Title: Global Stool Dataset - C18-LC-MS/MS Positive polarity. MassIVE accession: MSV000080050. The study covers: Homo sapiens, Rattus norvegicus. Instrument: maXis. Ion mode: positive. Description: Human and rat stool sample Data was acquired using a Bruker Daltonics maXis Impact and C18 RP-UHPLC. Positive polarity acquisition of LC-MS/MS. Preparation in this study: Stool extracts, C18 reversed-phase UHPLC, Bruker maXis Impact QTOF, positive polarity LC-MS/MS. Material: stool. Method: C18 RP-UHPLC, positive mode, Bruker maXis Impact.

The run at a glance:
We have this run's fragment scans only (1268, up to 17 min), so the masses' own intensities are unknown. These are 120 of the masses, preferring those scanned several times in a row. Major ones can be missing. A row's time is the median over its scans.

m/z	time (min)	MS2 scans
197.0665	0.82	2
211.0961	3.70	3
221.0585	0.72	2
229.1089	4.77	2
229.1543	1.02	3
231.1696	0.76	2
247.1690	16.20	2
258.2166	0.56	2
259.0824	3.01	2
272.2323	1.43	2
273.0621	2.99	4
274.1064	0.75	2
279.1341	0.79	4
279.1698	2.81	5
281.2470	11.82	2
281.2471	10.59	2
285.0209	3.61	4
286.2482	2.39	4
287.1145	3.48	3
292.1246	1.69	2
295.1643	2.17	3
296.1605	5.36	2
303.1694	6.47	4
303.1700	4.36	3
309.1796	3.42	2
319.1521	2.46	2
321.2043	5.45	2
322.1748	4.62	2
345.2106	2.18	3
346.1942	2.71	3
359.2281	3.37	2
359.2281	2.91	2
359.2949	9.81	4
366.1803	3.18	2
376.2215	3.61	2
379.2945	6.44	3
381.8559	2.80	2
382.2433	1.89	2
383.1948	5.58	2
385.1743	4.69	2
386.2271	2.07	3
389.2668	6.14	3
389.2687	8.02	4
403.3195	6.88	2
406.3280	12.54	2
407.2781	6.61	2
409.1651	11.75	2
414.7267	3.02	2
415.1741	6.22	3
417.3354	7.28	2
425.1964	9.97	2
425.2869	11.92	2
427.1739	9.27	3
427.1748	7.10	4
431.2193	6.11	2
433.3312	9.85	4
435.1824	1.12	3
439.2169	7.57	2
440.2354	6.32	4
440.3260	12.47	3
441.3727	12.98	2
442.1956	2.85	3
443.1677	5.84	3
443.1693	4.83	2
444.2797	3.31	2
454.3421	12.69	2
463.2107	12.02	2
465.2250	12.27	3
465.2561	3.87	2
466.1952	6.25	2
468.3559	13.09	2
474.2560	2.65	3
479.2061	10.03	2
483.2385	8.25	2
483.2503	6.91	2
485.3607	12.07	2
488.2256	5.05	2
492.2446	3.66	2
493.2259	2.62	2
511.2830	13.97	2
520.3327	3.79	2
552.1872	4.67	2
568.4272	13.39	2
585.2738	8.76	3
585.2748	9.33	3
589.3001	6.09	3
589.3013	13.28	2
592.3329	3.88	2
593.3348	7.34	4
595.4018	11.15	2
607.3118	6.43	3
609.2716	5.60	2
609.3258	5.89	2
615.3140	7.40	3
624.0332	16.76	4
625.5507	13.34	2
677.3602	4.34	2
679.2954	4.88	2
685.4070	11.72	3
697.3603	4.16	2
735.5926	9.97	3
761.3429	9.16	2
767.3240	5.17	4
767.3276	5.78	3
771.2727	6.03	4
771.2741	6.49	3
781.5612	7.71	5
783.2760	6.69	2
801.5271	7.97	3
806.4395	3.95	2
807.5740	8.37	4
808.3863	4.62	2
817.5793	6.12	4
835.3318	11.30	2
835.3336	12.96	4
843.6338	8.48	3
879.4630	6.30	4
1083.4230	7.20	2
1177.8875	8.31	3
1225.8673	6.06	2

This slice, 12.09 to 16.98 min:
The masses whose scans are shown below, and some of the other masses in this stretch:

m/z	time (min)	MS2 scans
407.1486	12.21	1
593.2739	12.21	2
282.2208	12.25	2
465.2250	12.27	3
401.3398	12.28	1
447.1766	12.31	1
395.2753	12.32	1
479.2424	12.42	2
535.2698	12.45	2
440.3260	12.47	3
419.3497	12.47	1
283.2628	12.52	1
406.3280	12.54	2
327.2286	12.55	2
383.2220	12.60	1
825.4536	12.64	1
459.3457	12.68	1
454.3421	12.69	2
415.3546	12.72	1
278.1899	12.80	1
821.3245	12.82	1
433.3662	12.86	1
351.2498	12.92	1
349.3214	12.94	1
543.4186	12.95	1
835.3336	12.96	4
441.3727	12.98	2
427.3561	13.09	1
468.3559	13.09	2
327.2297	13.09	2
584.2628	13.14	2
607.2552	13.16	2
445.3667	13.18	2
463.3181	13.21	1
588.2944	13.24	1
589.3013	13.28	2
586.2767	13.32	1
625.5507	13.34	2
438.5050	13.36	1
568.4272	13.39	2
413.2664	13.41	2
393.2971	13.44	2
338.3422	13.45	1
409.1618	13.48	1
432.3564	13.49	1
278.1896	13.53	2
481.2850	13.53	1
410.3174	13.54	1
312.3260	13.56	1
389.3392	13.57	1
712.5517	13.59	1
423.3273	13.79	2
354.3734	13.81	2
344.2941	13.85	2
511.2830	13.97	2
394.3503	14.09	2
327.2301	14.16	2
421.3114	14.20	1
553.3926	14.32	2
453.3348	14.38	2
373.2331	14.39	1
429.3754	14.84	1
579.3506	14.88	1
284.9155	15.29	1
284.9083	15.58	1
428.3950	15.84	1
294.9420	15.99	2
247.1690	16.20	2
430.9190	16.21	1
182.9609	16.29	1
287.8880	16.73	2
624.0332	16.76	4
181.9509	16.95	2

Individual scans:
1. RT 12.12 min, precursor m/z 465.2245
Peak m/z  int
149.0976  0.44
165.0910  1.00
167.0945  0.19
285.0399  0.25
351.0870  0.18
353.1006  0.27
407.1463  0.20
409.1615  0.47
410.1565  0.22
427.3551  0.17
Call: Losses from the precursor: C4H8 to 409.1615.

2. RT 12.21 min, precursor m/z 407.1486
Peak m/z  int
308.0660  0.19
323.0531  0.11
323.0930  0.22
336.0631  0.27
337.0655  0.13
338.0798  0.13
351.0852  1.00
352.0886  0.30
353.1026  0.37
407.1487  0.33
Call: C24H23O6+; most likely C24H22O6 as [M+H]+. No structure assigned. Confidence 0.71.
Annotated peaks: 308.0660 C18H12O5+•; 323.0531 C18H11O6+ (loss of C6H12); 336.0631 C19H12O6+•; 351.0852 C20H15O6+ (loss of C4H8); 353.1026 C20H17O6+ (loss of C4H6); 407.1487 C24H23O6+ (precursor)
Structure candidates for C24H22O6 [M+H]+, most likely first: C=C(C)C=Cc1c(OC)c(O)cc2oc3cc4c(c(O)c3c(=O)c12)C=CC(C)(C)O4: 0.36; C=C(C)C=Cc1c(O)cc2oc3cc(O)c(OC)c(C=CC(=C)C)c3c(=O)c2c1O: 0.19; C=C(C)c1cc2c(O)c3c(=O)c4c(CC=C(C)C)c(OC)c(O)cc4oc3cc2o1: 0.11; C=C(C)C=Cc1c(O)cc2oc3c(C=CC(=C)C)c(O)c(OC)cc3c(=O)c2c1O: 0.09; CC(C)=COc1c(-c2ccc(O)cc2)oc2cc3c(c(O)c2c1=O)C=CC(C)(C)O3: 0.05; none of these: 0.20

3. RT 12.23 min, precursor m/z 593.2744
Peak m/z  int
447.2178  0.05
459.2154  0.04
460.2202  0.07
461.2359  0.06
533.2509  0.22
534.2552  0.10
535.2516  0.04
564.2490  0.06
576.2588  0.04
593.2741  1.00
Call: Losses from the precursor: C2H4O2 to 533.2509, C6H10O4 to 447.2178.

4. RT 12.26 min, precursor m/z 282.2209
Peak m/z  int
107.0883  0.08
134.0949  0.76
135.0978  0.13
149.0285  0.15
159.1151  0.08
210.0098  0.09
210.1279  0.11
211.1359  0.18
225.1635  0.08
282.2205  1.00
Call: C20H28N+; most likely C20H27N as [M+H]+. No structure assigned. Confidence 0.90.
Annotated peaks: 134.0949 C9H12N+ (loss of C11H16); 159.1151 C12H15+ (loss of C8H13N); 210.1279 C15H16N+ (loss of C5H12); 211.1359 C15H17N+•; 225.1635 C17H21+ (loss of C3H7N); 282.2205 C20H28N+ (precursor)

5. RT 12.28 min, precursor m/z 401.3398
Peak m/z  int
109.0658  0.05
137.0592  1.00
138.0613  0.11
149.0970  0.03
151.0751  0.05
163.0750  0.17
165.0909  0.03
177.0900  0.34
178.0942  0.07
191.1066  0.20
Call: The ion is C27H45O2+. Confidence 0.99.
Annotated peaks: 137.0592 C8H9O2+; 151.0751 C9H11O2+; 163.0750 C10H11O2+; 177.0900 C11H13O2+; 191.1066 C12H15O2+

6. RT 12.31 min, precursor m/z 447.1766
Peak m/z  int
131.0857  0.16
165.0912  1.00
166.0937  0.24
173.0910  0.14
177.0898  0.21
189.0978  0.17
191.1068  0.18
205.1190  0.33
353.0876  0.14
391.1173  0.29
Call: Fragments with one fitting formula: 165.0912 C10H13O2+, 131.0857 C10H11+.

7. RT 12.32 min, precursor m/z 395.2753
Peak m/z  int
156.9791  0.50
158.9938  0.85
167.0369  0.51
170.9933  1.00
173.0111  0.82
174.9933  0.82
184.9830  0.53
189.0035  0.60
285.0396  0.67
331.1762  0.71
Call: No confident match or formula.

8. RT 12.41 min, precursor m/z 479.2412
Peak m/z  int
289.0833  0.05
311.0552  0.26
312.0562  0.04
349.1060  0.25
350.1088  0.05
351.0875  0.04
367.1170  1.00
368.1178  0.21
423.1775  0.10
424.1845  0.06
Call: C29H35O6+; most likely C29H34O6 as [M+H]+. No structure assigned. Confidence 0.88.
Annotated peaks: 289.0833 C19H13O3+ (loss of C10H22O3); 311.0552 C17H11O6+ (loss of C12H24); 349.1060 C21H17O5+ (loss of C8H18O); 367.1170 C21H19O6+ (loss of C8H16); 423.1775 C25H27O6+ (loss of C4H8)
Structure candidates for C29H34O6 [M+H]+, most likely first: COc1c(O)c(CC=C(C)C)c2c(=O)c3c(O)cc(O)c(CC=C(C)C)c3oc2c1CC=C(C)C: 0.19; 7-O-methylgarcinone, COc1c(O)c(CC=C(C)C)c2oc3cc(O)c(CC=C(C)C)c(O)c3c(=O)c2c1CC=C(C)C: 0.04; none of these: 0.77

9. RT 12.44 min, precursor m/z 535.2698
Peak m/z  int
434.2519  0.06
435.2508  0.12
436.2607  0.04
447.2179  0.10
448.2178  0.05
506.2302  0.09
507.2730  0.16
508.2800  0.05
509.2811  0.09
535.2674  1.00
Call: Losses from the precursor: CO to 507.2730.

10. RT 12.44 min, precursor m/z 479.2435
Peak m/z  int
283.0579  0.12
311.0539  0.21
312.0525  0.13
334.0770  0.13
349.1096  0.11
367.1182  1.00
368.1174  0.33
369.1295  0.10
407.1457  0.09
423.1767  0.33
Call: Best ion formula, uncertain: C29H35O6+. Confidence 0.55.
Annotated peaks: 283.0579 C16H11O5+ (loss of C13H24O); 311.0539 C17H11O6+ (loss of C12H24); 367.1182 C21H19O6+ (loss of C8H16); 369.1295 C21H21O6+ (loss of C8H14); 407.1457 C24H23O6+ (loss of C5H12); 423.1767 C25H27O6+ (loss of C4H8)

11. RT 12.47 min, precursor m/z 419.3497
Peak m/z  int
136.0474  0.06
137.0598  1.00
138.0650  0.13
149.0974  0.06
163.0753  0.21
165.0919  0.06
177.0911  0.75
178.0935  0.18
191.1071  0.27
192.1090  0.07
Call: C27H47O3+; most likely C27H46O3 as [M+H]+. No structure assigned. Confidence 0.95.
Annotated peaks: 137.0598 C8H9O2+; 163.0753 C10H11O2+; 177.0911 C11H13O2+; 191.1071 C12H15O2+
Structure candidates for C27H46O3 [M+H]+, most likely first: Cc1cc(O)cc2c1OC(C)(CCCC(C)CCCC(C)CCCC(C)CO)CC2: 0.49; none of these: 0.51

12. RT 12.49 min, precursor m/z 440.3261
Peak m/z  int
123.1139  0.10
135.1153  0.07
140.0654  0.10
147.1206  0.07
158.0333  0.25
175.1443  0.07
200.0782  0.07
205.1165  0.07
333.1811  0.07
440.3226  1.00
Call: No annotation.

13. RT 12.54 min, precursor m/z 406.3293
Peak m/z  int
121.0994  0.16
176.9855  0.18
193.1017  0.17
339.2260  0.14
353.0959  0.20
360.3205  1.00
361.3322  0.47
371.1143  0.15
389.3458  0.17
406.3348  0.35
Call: Best ion formula, uncertain: C25H44NO3+.

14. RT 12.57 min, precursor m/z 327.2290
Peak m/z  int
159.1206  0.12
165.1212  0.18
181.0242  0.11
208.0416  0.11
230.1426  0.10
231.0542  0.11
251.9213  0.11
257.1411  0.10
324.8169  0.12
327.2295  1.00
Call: Best ion formula, uncertain: C20H32NaO2+. This scan alone may not settle the call. Much of the strong signal is not assigned to this ion.

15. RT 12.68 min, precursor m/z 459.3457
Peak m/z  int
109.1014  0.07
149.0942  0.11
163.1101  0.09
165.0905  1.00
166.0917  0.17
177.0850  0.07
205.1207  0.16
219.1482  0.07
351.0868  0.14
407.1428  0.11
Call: The ion is C29H47O4+. Confidence 0.97.
Annotated peaks: 109.1014 C8H13+; 149.0942 C10H13O+; 163.1101 C11H15O+; 165.0905 C10H13O2+; 205.1207 C13H17O2+

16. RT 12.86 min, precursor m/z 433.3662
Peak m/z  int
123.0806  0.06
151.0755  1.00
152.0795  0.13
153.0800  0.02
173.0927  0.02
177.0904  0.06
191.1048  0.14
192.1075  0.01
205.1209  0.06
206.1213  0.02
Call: C28H49O3+; most likely C28H48O3 as [M+H]+. No structure assigned. Confidence 0.96.
Annotated peaks: 123.0806 C8H11O+; 151.0755 C9H11O2+; 177.0904 C11H13O2+; 191.1048 C12H15O2+; 205.1209 C13H17O2+

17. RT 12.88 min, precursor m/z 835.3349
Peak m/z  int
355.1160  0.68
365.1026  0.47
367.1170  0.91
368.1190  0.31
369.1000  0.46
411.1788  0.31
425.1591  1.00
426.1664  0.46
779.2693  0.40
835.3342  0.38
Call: Losses from the precursor: C4H8 to 779.2693.

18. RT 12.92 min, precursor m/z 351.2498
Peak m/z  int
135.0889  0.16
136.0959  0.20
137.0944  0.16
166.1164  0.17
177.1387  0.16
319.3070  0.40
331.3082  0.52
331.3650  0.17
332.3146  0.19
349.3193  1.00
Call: Fragments with one fitting formula: 136.0959 C5H14NO3+.

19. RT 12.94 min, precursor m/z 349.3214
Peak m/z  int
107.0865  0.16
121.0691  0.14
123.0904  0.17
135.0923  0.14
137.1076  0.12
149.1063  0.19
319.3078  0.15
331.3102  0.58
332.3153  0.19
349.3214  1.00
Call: Candidate ion formulas, none certain: C22H41N2O+, score 0.87. Top candidate: [M+H]+ of C22H40N2O. If C22H41N2O+: assigned product ions: 331.3102 C22H39N2+, 319.3078 C21H39N2+, 149.1063 C9H13N2+, 137.1076 C8H13N2+, 123.0904 C7H11N2+. Losses from the precursor: H2O to 331.3102.

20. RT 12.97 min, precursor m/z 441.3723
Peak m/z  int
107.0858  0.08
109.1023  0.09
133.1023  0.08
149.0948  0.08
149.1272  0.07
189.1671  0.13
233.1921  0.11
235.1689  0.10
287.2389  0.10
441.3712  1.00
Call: The ion is C30H49O2+.

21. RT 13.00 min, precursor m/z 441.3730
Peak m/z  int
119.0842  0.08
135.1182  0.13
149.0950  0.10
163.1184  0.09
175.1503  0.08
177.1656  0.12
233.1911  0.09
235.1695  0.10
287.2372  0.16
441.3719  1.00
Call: The ion is C30H49O2+.

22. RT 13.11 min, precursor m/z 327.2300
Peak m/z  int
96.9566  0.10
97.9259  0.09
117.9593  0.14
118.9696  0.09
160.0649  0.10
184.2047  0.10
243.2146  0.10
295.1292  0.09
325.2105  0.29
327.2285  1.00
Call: No confident match or formula.

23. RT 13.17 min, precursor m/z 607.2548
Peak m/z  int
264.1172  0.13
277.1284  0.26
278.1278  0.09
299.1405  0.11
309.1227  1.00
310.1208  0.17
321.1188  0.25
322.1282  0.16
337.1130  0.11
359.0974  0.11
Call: Best ion formula, uncertain: C35H35N4O6+. Confidence 0.84.
Annotated peaks: 264.1172 C9H18N3O6+; 277.1284 C13H17N4O3+; 278.1278 C17H16N3O+; 299.1405 C22H19O+; 309.1227 C18H17N2O3+; 310.1208 C22H16NO+; 321.1188 C14H17N4O5+; 322.1282 C16H20NO6+; 337.1130 C14H17N4O6+; 359.0974 C16H15N4O6+

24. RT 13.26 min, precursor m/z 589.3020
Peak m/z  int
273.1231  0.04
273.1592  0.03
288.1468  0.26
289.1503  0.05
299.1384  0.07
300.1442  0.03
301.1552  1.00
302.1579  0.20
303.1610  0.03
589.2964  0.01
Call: C33H41N4O6+; most likely C33H40N4O6 as [M+H]+. No structure assigned. Confidence 0.78.
Annotated peaks: 288.1468 C19H18N3+; 299.1384 C17H19N2O3+
Structure candidates for C33H40N4O6 [M+H]+, most likely first: CCC1=C(C)C(=Cc2[nH]c(Cc3[nH]c(C=C4NC(=O)C(CC)=C4C)c(C)c3CCC(=O)O)c(CCC(=O)O)c2C)NC1=O: 0.25; CCC1=C(C)C(=Cc2[nH]c(Cc3[nH]c(C=C4NC(=O)C(C)=C4CC)c(C)c3CCC(=O)O)c(CCC(=O)O)c2C)NC1=O: 0.20; CCC1=C(C)C(=O)N=C1Cc1[nH]c(Cc2[nH]c(CC3=NC(=O)C(C)=C3CC)c(C)c2CCC(=O)O)c(CCC(=O)O)c1C: 0.06; CCC1=C(C)C(=O)NC1=Cc1[nH]c(Cc2[nH]c(CC3=NC(=O)C(C)=C3CC)c(CCC(=O)O)c2C)c(C)c1CCC(=O)O: 0.04; none of these: 0.45

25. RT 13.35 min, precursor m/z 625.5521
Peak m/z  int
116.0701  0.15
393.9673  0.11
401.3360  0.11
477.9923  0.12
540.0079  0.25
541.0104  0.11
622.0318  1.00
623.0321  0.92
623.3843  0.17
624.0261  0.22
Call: The ion is C37H73N2O5+. Much of the strong signal is not assigned to this ion.

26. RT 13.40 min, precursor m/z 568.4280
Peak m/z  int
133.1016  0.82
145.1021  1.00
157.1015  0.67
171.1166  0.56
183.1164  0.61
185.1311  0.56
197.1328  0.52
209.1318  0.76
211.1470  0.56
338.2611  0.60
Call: Fragments with one fitting formula: 171.1166 C13H15+, 157.1015 C12H13+, 133.1016 C10H13+.

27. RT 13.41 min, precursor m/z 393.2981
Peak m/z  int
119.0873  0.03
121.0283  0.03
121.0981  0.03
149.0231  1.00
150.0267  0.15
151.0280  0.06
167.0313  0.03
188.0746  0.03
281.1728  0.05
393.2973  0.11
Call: Best ion formula, uncertain: C22H42NaO4+. This scan alone may not settle the call.

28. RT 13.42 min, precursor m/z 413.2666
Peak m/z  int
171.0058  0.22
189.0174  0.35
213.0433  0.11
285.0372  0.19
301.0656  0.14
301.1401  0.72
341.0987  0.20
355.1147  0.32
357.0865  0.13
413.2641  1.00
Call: Best ion formula, uncertain: C24H38NaO4+.

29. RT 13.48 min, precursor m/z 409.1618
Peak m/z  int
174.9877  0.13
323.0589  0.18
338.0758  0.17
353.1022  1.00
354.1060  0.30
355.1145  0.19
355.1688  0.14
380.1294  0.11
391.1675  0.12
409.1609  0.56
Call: Best ion formula, uncertain: C22H26NaO6+.

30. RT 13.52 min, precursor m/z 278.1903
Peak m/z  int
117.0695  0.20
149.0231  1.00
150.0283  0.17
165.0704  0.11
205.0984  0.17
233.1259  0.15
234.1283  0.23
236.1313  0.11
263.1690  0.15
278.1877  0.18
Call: Best ion formula, uncertain: C20H24N+. This scan alone may not settle the call. Much of the strong signal is not assigned to this ion.

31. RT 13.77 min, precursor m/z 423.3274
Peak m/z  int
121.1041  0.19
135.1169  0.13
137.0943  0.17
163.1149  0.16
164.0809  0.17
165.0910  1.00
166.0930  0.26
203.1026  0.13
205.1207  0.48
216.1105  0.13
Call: Best ion formula, uncertain: C29H43O2+. This scan alone may not settle the call. Confidence 0.70.
Annotated peaks: 135.1169 C10H15+; 137.0943 C9H13O+; 165.0910 C10H13O2+; 205.1207 C13H17O2+

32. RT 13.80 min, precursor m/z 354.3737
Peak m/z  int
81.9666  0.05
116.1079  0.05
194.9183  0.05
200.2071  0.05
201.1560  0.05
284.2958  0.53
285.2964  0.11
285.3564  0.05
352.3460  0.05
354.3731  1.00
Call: Best ion formula, uncertain: C23H48NO+.

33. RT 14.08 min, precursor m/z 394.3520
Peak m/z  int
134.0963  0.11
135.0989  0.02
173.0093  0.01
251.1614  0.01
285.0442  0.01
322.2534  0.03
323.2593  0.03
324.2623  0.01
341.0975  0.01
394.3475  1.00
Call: Best ion formula, uncertain: C21H48NO5+. The call may need more than this one scan. Confidence 0.71.

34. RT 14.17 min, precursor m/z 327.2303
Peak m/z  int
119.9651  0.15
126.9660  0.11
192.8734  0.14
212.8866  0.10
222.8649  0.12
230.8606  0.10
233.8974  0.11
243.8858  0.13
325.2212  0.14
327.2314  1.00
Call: Best ion formula, uncertain: C22H31O2+. This scan alone may not settle the call.

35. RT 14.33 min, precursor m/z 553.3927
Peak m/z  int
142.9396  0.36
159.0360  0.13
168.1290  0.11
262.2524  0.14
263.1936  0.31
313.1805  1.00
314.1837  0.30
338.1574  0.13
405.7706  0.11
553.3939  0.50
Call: Best ion formula, uncertain: C30H58NaO5S+. This scan alone may not settle the call. Confidence 0.63.
Annotated peaks: 142.9396 C2NaO4S+
Structure candidates for C30H58O5S [M+Na]+, most likely first: Didodecyl 3,3'-sulphinylbispropionate, CCCCCCCCCCCCOC(=O)CC[S+]([O-])CCC(=O)OCCCCCCCCCCCC: 0.20; none of these: 0.80

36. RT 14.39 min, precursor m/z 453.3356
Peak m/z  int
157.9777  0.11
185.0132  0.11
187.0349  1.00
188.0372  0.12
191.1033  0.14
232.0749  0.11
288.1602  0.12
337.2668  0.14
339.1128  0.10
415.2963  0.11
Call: Best ion formula, uncertain: C30H45O3+. Much of the strong signal is not assigned to this ion.

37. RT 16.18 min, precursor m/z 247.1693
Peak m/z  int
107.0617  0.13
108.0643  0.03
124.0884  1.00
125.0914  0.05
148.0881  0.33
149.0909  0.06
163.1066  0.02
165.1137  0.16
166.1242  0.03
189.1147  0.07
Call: Possibly a dimer of the ion at 124.0884. Candidate ion formulas, none certain: C16H23O2+, score 0.51.

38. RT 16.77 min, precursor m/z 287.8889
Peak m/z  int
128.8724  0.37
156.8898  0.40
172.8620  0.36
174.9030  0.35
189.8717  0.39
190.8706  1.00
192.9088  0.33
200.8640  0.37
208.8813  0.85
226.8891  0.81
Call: Likely inorganic or metal-containing ion. This scan alone may not settle the call. Confidence 0.68.

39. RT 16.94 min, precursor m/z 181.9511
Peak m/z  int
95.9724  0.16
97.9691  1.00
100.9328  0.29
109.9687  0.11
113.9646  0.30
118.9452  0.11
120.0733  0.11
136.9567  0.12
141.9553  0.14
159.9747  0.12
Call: Likely inorganic or metal-containing ion. This scan alone may not settle the call. Confidence 0.76.

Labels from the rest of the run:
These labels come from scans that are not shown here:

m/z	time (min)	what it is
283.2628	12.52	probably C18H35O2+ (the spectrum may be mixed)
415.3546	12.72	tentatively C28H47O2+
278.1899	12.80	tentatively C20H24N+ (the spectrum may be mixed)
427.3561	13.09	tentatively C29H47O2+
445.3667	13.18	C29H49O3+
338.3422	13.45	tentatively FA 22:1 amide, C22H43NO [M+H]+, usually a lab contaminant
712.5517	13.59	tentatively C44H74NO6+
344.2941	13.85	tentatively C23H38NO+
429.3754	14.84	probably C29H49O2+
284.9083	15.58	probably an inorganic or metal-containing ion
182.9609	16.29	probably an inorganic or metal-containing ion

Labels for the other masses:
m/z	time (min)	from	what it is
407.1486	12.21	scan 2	probably C24H22O6 [M+H]+
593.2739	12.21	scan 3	unknown
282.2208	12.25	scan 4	probably C20H27N [M+H]+
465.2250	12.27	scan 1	unknown
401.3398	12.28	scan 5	C27H45O2+
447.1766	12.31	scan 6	unknown
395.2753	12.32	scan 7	unknown
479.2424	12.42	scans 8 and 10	probably C29H34O6 [M+H]+
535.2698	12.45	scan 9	unknown
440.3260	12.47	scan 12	unknown
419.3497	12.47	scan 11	probably C27H46O3 [M+H]+
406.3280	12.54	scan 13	tentatively C25H44NO3+
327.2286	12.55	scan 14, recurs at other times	tentatively C20H32NaO2+ (the spectrum may be mixed) (perhaps background, or a peak's tail)
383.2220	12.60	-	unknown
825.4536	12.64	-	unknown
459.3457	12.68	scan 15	C29H47O4+
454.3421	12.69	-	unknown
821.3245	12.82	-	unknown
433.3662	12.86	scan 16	probably C28H48O3 [M+H]+
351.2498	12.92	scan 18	unknown
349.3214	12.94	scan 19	unknown
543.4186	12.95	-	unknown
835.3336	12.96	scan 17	unknown
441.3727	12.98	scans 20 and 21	probably C30H49O2+
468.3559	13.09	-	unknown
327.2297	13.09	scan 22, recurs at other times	unknown (perhaps background, or a peak's tail)
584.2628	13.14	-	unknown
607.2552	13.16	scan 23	tentatively C35H35N4O6+
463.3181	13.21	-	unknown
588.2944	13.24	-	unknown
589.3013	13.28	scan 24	probably C33H40N4O6 [M+H]+
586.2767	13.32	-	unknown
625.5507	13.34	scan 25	probably C37H73N2O5+ (the spectrum may be mixed)
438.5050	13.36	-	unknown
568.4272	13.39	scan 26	unknown
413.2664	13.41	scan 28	tentatively C24H38NaO4+
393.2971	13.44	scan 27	tentatively C22H42NaO4+
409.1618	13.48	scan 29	tentatively C22H26NaO6+
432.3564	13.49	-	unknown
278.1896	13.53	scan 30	tentatively C20H24N+ (the spectrum may be mixed)
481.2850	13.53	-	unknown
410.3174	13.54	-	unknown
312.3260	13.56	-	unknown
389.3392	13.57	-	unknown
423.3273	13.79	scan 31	tentatively C29H43O2+
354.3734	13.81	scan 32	tentatively C23H48NO+
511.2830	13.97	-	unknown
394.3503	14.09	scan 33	tentatively C21H48NO5+
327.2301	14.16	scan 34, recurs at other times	tentatively C22H31O2+ (perhaps background, or a peak's tail)
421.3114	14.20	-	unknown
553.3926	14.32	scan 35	tentatively C30H58NaO5S+
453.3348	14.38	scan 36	tentatively C30H45O3+ (the spectrum may be mixed)
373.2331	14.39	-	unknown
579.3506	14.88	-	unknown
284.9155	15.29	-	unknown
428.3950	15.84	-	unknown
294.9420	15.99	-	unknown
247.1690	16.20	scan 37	unknown
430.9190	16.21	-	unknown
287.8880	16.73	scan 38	probably an inorganic or metal-containing ion
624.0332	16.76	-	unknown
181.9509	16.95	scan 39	probably an inorganic or metal-containing ion